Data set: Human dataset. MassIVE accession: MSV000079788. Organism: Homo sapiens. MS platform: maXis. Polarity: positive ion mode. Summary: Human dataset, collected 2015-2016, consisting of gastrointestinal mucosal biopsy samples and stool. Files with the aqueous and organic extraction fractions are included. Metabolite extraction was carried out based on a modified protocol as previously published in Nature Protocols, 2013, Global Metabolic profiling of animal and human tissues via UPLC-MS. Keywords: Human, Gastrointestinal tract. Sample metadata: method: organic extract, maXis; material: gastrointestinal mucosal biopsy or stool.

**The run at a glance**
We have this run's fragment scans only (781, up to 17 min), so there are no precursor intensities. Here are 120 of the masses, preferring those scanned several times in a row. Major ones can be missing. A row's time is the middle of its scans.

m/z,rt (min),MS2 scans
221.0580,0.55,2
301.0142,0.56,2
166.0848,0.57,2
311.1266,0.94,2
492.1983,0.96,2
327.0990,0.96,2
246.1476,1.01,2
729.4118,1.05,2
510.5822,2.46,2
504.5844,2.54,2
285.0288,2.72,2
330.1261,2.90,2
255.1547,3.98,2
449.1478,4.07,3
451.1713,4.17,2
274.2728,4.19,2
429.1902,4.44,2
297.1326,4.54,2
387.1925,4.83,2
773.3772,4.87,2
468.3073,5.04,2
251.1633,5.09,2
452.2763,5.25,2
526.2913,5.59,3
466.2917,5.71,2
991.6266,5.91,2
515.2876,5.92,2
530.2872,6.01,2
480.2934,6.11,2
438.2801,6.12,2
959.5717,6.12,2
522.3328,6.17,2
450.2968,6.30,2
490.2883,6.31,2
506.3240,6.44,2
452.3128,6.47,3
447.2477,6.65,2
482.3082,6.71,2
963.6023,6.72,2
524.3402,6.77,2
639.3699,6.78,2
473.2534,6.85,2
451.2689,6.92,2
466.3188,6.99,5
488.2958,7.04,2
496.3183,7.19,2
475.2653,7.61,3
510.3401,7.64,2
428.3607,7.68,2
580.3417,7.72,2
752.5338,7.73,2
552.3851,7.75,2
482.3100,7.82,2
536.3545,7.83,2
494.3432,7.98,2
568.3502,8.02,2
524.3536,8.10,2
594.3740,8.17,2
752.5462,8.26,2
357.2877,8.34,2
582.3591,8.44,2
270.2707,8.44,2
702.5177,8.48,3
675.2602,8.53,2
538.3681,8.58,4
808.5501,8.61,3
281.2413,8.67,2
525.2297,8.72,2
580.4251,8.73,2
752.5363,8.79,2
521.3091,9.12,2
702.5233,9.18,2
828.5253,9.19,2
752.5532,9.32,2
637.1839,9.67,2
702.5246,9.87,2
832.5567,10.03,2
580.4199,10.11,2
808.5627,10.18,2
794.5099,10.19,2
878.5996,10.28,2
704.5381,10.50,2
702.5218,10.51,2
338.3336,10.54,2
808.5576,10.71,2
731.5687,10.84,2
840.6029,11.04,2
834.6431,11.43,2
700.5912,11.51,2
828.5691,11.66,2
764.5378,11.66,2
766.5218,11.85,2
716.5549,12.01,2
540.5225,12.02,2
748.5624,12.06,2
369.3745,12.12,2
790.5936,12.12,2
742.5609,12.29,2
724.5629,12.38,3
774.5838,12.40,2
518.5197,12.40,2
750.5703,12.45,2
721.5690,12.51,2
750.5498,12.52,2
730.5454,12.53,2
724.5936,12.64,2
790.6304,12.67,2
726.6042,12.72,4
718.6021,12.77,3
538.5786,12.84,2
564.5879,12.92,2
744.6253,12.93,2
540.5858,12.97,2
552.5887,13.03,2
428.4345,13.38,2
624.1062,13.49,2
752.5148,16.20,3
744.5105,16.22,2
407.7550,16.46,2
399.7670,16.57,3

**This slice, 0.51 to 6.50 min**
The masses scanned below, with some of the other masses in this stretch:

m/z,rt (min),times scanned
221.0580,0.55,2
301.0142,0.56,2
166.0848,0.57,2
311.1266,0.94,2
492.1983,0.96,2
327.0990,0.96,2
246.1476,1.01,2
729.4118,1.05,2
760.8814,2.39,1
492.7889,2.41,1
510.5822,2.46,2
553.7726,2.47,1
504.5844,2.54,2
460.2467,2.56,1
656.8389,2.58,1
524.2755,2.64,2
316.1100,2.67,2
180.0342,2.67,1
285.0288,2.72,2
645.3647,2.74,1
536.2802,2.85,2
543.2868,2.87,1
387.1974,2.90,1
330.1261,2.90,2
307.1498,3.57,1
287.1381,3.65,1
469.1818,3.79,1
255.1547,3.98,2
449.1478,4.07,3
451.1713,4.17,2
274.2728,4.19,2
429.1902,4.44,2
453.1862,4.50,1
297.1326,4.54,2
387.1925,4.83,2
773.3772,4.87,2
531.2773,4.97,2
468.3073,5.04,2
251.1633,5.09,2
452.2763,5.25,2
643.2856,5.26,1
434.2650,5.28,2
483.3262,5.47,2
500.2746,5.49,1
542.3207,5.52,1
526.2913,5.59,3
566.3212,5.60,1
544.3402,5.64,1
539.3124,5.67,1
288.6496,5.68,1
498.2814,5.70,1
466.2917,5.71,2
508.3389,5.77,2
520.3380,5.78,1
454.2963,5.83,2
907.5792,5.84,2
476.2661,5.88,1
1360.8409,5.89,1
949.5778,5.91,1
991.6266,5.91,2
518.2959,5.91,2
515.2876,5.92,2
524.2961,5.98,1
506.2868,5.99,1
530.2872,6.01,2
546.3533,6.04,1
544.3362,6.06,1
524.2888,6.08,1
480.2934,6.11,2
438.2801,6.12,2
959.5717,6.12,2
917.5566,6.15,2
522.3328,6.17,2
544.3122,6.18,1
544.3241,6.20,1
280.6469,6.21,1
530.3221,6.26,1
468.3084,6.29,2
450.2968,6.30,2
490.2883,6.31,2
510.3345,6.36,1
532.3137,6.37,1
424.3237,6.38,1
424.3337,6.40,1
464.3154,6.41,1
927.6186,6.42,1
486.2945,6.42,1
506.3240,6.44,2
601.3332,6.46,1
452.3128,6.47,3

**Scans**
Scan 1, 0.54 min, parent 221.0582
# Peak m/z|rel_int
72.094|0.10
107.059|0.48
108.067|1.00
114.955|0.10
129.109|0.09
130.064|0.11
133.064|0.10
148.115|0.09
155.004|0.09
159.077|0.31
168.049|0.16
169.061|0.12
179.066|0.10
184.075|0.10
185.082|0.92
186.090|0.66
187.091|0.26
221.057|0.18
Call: Likely formula C10H9ClN4 ([M+H]+, ion C10H10ClN4+).
Peaks: 107.059 = C6H7N2+ (C4H3ClN2 lost); 130.064 = C9H8N+ (CH2ClN3 lost); 185.082 = C10H9N4+ (HCl lost); 221.057 = C10H10ClN4+ precursor
Chance of each structure for C10H9ClN4 [M+H]+: Cc1cc2cc3n(c2nn1)N=C(Cl)CC3 21%; 4-N-(6-chloropyrazin-2-yl)benzene-1,4-diamine, Nc1ccc(Nc2cncc(Cl)n2)cc1 3%; something else 76%

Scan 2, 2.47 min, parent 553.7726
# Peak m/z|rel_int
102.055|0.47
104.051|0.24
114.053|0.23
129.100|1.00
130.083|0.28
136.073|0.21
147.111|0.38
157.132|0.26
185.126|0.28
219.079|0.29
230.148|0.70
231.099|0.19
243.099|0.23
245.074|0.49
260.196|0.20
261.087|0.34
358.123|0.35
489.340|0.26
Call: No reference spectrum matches. Formula: undetermined. Low-mass fragments fit 147.111 C6H15N2O2+, 102.055 C4H8NO2+.

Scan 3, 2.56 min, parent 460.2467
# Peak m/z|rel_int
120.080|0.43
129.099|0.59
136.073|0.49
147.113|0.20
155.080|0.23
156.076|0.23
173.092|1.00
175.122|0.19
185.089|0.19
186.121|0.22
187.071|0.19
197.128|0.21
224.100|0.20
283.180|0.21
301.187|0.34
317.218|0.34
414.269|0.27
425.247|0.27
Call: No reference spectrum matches. Formula: undetermined.

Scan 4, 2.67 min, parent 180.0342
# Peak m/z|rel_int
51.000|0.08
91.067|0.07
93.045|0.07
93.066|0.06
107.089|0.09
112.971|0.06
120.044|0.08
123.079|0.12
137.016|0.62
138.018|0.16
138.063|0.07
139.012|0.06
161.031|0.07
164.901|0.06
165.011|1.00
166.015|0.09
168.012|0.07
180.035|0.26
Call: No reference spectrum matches. Formula: undetermined.

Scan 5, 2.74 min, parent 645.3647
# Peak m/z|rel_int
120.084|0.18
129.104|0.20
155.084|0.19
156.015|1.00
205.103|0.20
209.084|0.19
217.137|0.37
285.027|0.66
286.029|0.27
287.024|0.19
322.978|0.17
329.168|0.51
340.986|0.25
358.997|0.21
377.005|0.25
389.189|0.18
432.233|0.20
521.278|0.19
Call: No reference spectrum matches. Formula: undetermined.

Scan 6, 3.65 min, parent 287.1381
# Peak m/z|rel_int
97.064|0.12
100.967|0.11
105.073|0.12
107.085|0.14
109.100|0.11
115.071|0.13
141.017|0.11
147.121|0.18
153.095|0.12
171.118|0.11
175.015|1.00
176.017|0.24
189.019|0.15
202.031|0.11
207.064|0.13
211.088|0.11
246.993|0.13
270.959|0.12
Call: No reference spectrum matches. Formula: undetermined. Low-mass fragments fit 107.085 C8H11+.

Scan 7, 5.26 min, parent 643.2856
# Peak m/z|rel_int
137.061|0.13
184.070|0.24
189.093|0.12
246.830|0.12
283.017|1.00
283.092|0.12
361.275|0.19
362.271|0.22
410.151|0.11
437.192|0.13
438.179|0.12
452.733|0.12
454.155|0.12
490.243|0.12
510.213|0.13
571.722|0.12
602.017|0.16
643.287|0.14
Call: Probably LPI 20:4, C29H49O12P, as [M+Na]+. This scan alone may not settle the call.
Peaks: 283.017 = C6H13NaO9P+; 361.275 = C23H37O3+; 643.287 = C29H49NaO12P+ precursor

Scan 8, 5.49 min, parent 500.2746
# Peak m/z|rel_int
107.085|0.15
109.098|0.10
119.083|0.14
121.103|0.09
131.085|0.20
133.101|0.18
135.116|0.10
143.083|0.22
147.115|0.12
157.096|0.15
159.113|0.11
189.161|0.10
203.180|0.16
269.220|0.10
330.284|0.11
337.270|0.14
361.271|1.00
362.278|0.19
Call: A weak lead: LPE 18:2, C23H44NO7P, [M+Na]+. This scan alone may not settle the call.
Peaks: 107.085 = C8H11+; 131.085 = C10H11+; 133.101 = C10H13+; 135.116 = C10H15+; 203.180 = C15H23+; 361.271 = C21H38NaO3+ (C2H6NO4P lost)

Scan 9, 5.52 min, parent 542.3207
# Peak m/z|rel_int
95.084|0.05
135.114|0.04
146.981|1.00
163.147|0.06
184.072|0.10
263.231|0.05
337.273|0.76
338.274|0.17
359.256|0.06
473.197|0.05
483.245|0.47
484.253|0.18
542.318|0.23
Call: Likely formula C26H50NO7P ([M+Na]+, ion C26H50NNaO7P+). Class: Glycerophospholipids.
Peaks: 146.981 = C2H5NaO4P+; 483.245 = C23H41NaO7P+ (C3H9N lost); 542.318 = C26H50NNaO7P+ precursor

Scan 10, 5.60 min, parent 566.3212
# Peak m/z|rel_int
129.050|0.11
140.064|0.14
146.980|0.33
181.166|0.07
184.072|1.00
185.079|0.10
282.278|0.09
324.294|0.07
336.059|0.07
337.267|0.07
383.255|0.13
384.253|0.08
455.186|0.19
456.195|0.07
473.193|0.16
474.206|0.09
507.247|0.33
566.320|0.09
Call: Ion formula probably C28H50NNaO7P+. Class: Glycerophospholipids.
Peaks: 185.079 = C7H14NaO4+; 282.278 = C18H36NO+; 337.267 = C19H38NaO3+; 507.247 = C25H41NaO7P+ (C3H9N lost); 566.320 = C28H50NNaO7P+ precursor

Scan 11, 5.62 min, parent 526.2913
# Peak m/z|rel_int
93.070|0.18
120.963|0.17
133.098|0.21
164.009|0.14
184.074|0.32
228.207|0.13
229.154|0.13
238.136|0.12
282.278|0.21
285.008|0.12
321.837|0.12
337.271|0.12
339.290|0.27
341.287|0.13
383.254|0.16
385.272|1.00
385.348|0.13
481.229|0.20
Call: Ion formula probably C27H45NO7P+. Class: Glycerophospholipids.
Peaks: 93.070 = C7H9+; 164.009 = C4H7NO4P+; 282.278 = C18H36NO+; 337.271 = C21H37O3+ (C6H8NO4P lost); 339.290 = C21H39O3+ (C6H6NO4P lost); 385.272 = C25H37O3+ (C2H8NO4P lost)

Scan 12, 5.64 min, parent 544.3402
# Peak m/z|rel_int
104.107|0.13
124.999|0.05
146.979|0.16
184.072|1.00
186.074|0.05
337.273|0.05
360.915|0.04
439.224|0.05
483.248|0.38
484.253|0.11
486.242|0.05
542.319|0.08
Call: Probably LPC 20:4, C28H50NO7P, as [M+H]+.
Peaks: 104.107 = C5H14NO+; 124.999 = C2H6O4P+; 184.072 = C5H15NO4P+; 337.273 = C21H37O3+

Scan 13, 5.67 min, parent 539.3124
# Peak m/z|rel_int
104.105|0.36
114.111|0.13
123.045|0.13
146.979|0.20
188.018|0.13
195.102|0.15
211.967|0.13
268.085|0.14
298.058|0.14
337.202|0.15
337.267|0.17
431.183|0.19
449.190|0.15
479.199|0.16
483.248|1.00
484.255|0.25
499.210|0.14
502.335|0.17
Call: Ion formula probably C24H48N2O9P+. This ion alone may not settle the call.

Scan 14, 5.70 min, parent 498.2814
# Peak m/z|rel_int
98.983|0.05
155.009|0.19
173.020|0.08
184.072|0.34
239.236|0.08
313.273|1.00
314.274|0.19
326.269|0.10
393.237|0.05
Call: Probably LPS 16:0, C22H44NO9P, as [M+H]+.
Peaks: 98.983 = H4O4P+; 155.009 = C3H8O5P+; 173.020 = C3H10O6P+; 184.072 = C5H15NO4P+; 239.236 = C16H31O+; 313.273 = C19H37O3+ (C3H8NO6P lost); 326.269 = C19H36NO3+ (C3H9O6P lost); 393.237 = C19H38O6P+ (C3H7NO3 lost)

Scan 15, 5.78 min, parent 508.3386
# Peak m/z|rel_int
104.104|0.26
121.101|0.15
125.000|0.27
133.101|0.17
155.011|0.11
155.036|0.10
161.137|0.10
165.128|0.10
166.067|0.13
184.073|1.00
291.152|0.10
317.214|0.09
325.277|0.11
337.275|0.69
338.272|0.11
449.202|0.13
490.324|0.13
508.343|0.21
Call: Probably LPC 17:1, C25H50NO7P, as [M+H]+.
Peaks: 121.101 = C9H13+; 125.000 = C2H6O4P+; 133.101 = C10H13+; 165.128 = C11H17O+; 184.073 = C5H15NO4P+; 490.324 = C25H49NO6P+ (H2O lost); 508.343 = C25H51NO7P+ precursor

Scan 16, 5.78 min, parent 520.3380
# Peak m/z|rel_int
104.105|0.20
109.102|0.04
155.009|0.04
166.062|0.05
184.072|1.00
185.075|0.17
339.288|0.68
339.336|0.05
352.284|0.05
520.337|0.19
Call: A weak lead: LPC 18:2, C26H50NO7P, [M+H]+.
Peaks: 109.102 = C8H13+; 155.009 = C3H8O5P+; 166.062 = C5H13NO3P+; 184.072 = C5H15NO4P+; 339.288 = C21H39O3+ (C5H12NO4P lost); 352.284 = C21H38NO3+ (C5H13O4P lost); 520.337 = C26H51NO7P+ precursor

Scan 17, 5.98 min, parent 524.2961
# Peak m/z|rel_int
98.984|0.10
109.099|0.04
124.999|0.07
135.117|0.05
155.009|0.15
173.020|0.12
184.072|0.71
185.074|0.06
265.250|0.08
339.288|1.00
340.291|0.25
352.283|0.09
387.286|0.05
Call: A weak lead: LPS 18:1, C24H46NO9P, [M+H]+.
Peaks: 98.984 = H4O4P+; 124.999 = C2H6O4P+; 135.117 = C10H15+; 155.009 = C3H8O5P+; 173.020 = C3H10O6P+; 184.072 = C5H15NO4P+; 265.250 = C18H33O+; 339.288 = C21H39O3+ (C3H8NO6P lost); 352.283 = C21H38NO3+ (C3H9O6P lost)

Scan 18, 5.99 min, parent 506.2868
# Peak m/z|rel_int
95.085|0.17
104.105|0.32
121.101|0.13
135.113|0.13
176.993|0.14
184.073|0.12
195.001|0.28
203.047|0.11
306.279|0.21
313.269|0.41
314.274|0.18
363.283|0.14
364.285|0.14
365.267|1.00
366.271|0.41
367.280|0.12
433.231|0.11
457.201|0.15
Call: Ion formula probably C24H45NO8P+. Class: Glycerophospholipids.
Peaks: 95.085 = C7H11+; 104.105 = C5H14NO+; 121.101 = C9H13+; 176.993 = C5H6O5P+; 184.073 = C5H15NO4P+; 306.279 = C20H36NO+; 364.285 = C22H38NO3+ (C2H7O5P lost); 365.267 = C22H37O4+ (C2H8NO4P lost); 367.280 = C22H39O4+ (C2H6NO4P lost); 433.231 = C21H38O7P+ (C3H7NO lost)

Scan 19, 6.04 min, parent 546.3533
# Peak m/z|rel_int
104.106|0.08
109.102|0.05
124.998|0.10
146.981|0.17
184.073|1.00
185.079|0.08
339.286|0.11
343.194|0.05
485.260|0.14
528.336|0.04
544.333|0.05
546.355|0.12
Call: A weak lead: LPC 20:3, C28H52NO7P, [M+H]+.
Peaks: 104.106 = C5H14NO+; 109.102 = C8H13+; 124.998 = C2H6O4P+; 184.073 = C5H15NO4P+; 339.286 = C21H39O3+; 546.355 = C28H53NO7P+ precursor

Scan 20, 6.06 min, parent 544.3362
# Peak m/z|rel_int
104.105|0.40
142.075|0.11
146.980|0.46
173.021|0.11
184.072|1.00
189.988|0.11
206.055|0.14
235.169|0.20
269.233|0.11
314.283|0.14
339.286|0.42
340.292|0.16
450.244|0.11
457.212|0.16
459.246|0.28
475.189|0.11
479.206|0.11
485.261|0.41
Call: Ion formula probably C26H52NNaO7P+. Class: Glycerophospholipids.
Peaks: 104.105 = C5H14NO+; 146.980 = C2H5NaO4P+; 235.169 = C15H23O2+; 314.283 = C20H37NNa+; 459.246 = C21H41NaO7P+ (C5H11N lost); 485.261 = C23H43NaO7P+ (C3H9N lost)

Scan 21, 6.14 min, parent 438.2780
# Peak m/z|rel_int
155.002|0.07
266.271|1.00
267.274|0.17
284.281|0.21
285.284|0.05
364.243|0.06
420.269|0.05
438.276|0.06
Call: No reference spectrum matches. Candidate ion formulas, none certain: C23H40N3O3S+ 0.25.

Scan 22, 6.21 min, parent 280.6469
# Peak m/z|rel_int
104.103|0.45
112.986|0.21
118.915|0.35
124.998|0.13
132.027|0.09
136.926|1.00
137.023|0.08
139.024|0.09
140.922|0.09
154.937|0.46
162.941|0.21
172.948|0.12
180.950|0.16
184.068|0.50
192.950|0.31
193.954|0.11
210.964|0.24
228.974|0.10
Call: Likely inorganic or metal-containing ion.

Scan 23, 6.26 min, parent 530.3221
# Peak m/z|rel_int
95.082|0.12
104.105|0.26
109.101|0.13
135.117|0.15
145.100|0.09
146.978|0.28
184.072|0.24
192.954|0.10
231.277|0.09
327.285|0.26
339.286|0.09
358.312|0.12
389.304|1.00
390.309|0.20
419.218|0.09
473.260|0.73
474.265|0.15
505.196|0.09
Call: Ion formula probably C27H49NO7P+.

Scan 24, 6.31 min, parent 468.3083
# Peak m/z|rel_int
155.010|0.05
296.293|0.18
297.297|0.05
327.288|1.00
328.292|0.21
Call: [M+H]+ of LPE 17:0, C22H46NO7P (rule-based lipid annotation).
Peaks: 155.010 = C3H8O5P+; 296.293 = C19H38NO+ (C3H9O6P lost); 327.288 = C20H39O3+ (C2H8NO4P lost)

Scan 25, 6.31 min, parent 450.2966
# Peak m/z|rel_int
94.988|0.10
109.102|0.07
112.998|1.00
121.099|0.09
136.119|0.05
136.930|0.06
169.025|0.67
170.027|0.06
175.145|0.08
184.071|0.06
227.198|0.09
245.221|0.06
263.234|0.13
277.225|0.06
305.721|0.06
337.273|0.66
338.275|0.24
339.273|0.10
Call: Ion formula probably C22H45NO6P+. This ion alone may not settle the call.
Peaks: 94.988 = CH4O3P+; 109.102 = C8H13+; 112.998 = CH6O4P+; 169.025 = C4H10O5P+; 184.071 = C5H15NO4P+; 337.273 = C21H37O3+

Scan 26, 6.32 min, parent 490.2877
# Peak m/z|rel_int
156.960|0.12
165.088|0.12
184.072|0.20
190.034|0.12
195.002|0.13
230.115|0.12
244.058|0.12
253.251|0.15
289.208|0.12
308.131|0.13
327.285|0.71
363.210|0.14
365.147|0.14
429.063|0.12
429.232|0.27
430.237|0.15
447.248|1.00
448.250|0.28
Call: Comes out with scan 24, and together they fit one molecule, C22H46NO7P, as [M+H]+ there and [M+Na]+ here. A weak lead: LPE 17:0, C22H46NO7P, [M+Na]+.
Peaks: 165.088 = C8H14NaO2+; 195.002 = C3H9NaO6P+; 253.251 = C17H33O+; 363.210 = C21H32O3P+; 447.248 = C20H41NaO7P+ (C2H5N lost)

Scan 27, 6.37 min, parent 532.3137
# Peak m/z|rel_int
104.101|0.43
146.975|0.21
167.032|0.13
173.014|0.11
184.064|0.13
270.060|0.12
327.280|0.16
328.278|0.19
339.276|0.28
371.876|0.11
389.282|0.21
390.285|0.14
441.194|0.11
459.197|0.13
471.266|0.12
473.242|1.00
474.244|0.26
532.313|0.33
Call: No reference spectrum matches. Formula: undetermined. Neutral losses: C3H9N to 473.242.

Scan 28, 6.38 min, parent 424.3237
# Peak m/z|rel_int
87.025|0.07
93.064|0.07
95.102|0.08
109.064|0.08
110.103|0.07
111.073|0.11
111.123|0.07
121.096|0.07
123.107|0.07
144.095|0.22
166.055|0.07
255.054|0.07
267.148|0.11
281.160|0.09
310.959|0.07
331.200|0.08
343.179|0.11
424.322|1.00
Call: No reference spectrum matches. Formula: undetermined. Low-mass fragments fit 121.096 C4H13N2O2+.

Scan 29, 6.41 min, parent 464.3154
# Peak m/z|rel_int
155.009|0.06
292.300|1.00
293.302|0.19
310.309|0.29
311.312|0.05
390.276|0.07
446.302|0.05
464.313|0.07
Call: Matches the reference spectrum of LPE O-18:2: C23H46NO6P, ion [M+H]+. Class: ether lysophosphatidylethanolamine.
Peaks: 155.009 = C3H8O5P+; 292.300 = C20H38N+ (C3H9O6P lost); 310.309 = C20H40NO+ (C3H7O5P lost); 390.276 = C20H41NO4P+ (C3H6O2 lost); 446.302 = C23H45NO5P+ (H2O lost); 464.313 = C23H47NO6P+ precursor

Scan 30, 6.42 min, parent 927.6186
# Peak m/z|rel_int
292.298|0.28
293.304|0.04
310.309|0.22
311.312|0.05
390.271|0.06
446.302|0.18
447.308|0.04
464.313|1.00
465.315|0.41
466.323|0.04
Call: Elutes with scan 29, and the two masses fit one molecule, C23H46NO6P, as [M+H]+ there and [2M+H]+ here. So this ion is probably C46H93N2O12P2+.
Peaks: 292.298 = C20H38N+; 310.309 = C20H40NO+

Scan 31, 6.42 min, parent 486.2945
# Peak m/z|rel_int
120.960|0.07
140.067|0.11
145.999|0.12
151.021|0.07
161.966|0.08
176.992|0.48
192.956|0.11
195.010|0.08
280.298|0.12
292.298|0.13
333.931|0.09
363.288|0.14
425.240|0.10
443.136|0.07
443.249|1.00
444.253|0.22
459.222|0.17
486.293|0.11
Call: Elutes with scan 29, and together they fit one molecule, C23H46NO6P, as [M+H]+ there and [M+Na]+ here. That would make the ion C23H46NNaO6P+.
Peaks: 140.067 = C5H11NNaO2+; 145.999 = C4H5NO3P+; 176.992 = C3H7NaO5P+; 280.298 = C19H38N+; 363.288 = C21H40NaO3+ (C2H6NO3P lost); 425.240 = C21H39NaO5P+ (C2H7NO lost); 443.249 = C21H41NaO6P+ (C2H5N lost); 486.293 = C23H46NNaO6P+ precursor

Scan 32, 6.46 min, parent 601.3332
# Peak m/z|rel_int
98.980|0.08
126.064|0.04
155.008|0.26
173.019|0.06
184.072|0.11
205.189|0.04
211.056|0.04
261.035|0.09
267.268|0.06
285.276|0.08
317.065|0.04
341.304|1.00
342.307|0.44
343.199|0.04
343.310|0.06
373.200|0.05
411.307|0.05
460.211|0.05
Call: A weak lead: LPI 18:0, C27H53O12P, [M+H]+.
Peaks: 267.268 = C18H35O+; 285.276 = C18H37O2+; 341.304 = C21H41O3+; 373.200 = C15H34O8P+; 411.307 = C24H43O5+

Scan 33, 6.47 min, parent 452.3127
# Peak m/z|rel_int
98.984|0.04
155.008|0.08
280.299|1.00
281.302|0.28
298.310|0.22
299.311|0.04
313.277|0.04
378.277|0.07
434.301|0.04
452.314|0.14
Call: A weak lead: LPE O-17:1, C22H46NO6P, [M+H]+.
Peaks: 98.984 = H4O4P+; 280.299 = C19H38N+ (C3H9O6P lost); 298.310 = C19H40NO+ (C3H7O5P lost); 378.277 = C19H41NO4P+ (C3H6O2 lost); 434.301 = C22H45NO5P+ (H2O lost); 452.314 = C22H47NO6P+ precursor

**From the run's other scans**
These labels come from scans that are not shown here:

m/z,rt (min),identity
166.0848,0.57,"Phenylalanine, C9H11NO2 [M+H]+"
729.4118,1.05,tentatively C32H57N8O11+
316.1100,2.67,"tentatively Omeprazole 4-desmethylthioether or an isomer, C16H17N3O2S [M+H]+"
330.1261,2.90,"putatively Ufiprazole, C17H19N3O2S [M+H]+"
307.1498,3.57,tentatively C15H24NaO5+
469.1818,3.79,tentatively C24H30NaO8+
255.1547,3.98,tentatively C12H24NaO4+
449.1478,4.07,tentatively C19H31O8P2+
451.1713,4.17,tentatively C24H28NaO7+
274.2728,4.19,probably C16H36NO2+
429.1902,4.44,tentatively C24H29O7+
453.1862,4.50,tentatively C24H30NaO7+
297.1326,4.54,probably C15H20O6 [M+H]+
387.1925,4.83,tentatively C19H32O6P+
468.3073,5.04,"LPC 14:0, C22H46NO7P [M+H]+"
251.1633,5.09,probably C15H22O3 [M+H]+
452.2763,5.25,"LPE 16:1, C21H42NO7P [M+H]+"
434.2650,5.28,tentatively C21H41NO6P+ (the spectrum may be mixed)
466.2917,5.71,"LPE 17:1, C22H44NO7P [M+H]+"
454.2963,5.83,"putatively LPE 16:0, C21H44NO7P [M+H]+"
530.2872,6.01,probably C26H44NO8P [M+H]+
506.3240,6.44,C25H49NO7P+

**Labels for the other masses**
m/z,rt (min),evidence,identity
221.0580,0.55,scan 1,probably C10H9ClN4 [M+H]+
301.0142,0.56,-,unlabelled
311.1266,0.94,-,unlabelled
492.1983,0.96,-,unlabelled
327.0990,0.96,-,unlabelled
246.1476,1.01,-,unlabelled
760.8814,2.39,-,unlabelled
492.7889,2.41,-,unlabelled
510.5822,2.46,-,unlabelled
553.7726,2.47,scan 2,unlabelled
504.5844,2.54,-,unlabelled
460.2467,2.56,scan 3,unlabelled
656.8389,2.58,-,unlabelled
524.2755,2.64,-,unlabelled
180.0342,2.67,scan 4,unlabelled
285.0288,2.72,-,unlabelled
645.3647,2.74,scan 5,unlabelled
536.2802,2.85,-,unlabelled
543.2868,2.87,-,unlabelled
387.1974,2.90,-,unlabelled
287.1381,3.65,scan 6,unlabelled
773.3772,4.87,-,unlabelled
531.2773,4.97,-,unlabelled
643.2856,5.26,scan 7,"likely LPI 20:4, C29H49O12P [M+Na]+"
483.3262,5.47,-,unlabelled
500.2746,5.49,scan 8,"tentatively LPE 18:2, C23H44NO7P [M+Na]+"
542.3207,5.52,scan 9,probably C26H50NO7P [M+Na]+
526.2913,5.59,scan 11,tentatively C27H45NO7P+
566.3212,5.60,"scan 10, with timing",probably [M+Na]+ of the molecule that gives 544.3402 (likely LPC 20:4)
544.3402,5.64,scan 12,"likely LPC 20:4, C28H50NO7P [M+H]+"
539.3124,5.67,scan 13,tentatively C24H48N2O9P+
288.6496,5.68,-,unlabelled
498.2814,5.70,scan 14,"likely LPS 16:0, C22H44NO9P [M+H]+"
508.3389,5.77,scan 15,"likely LPC 17:1, C25H50NO7P [M+H]+"
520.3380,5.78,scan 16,"tentatively LPC 18:2, C26H50NO7P [M+H]+"
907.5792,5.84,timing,probably [2M+H]+ of the molecule that gives 454.2963 (putatively LPE 16:0)
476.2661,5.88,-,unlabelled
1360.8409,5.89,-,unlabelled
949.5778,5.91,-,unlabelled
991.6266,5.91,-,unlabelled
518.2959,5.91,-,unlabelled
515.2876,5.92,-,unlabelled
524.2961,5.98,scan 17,"tentatively LPS 18:1, C24H46NO9P [M+H]+"
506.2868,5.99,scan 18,tentatively C24H45NO8P+
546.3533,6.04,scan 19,"tentatively LPC 20:3, C28H52NO7P [M+H]+"
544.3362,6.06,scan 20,tentatively C26H52NNaO7P+
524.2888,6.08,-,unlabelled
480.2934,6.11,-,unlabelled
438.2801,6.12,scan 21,unlabelled
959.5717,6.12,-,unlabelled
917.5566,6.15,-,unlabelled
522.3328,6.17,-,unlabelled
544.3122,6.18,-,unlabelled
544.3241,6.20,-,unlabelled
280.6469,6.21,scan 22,probably an inorganic or metal-containing ion
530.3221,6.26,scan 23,tentatively C27H49NO7P+
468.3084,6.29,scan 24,"LPE 17:0, C22H46NO7P [M+H]+"
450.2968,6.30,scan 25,tentatively C22H45NO6P+
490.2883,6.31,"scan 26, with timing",probably [M+Na]+ of the molecule that gives 468.3084 (LPE 17:0)
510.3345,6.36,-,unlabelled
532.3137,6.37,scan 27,unlabelled
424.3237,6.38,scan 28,unlabelled
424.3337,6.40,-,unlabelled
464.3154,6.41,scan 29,"putatively LPE O-18:2, C23H46NO6P [M+H]+"
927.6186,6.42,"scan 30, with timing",probably [2M+H]+ of the molecule that gives 464.3154 (putatively LPE O-18:2)
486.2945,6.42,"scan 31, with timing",probably [M+Na]+ of the molecule that gives 464.3154 (putatively LPE O-18:2)
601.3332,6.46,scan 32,"tentatively LPI 18:0, C27H53O12P [M+H]+"
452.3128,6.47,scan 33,"tentatively LPE O-17:1, C22H46NO6P [M+H]+"

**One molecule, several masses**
- At 5.64 min, 2 masses probably come from one molecule, likely LPC 20:4 (C28H50NO7P): 544.3402 [M+H]+ and 566.3212 [M+Na]+.
- At 5.83 min, 2 masses probably come from one molecule, putatively LPE 16:0 (C21H44NO7P): 454.2963 [M+H]+ and 907.5792 [2M+H]+.
- At 6.29 min, 2 masses probably come from one molecule, LPE 17:0 (C22H46NO7P): 468.3084 [M+H]+ and 490.2883 [M+Na]+.
- At 6.41 min, 3 masses probably come from one molecule, putatively LPE O-18:2 (C23H46NO6P): 464.3154 [M+H]+, 486.2945 [M+Na]+ and 927.6186 [2M+H]+.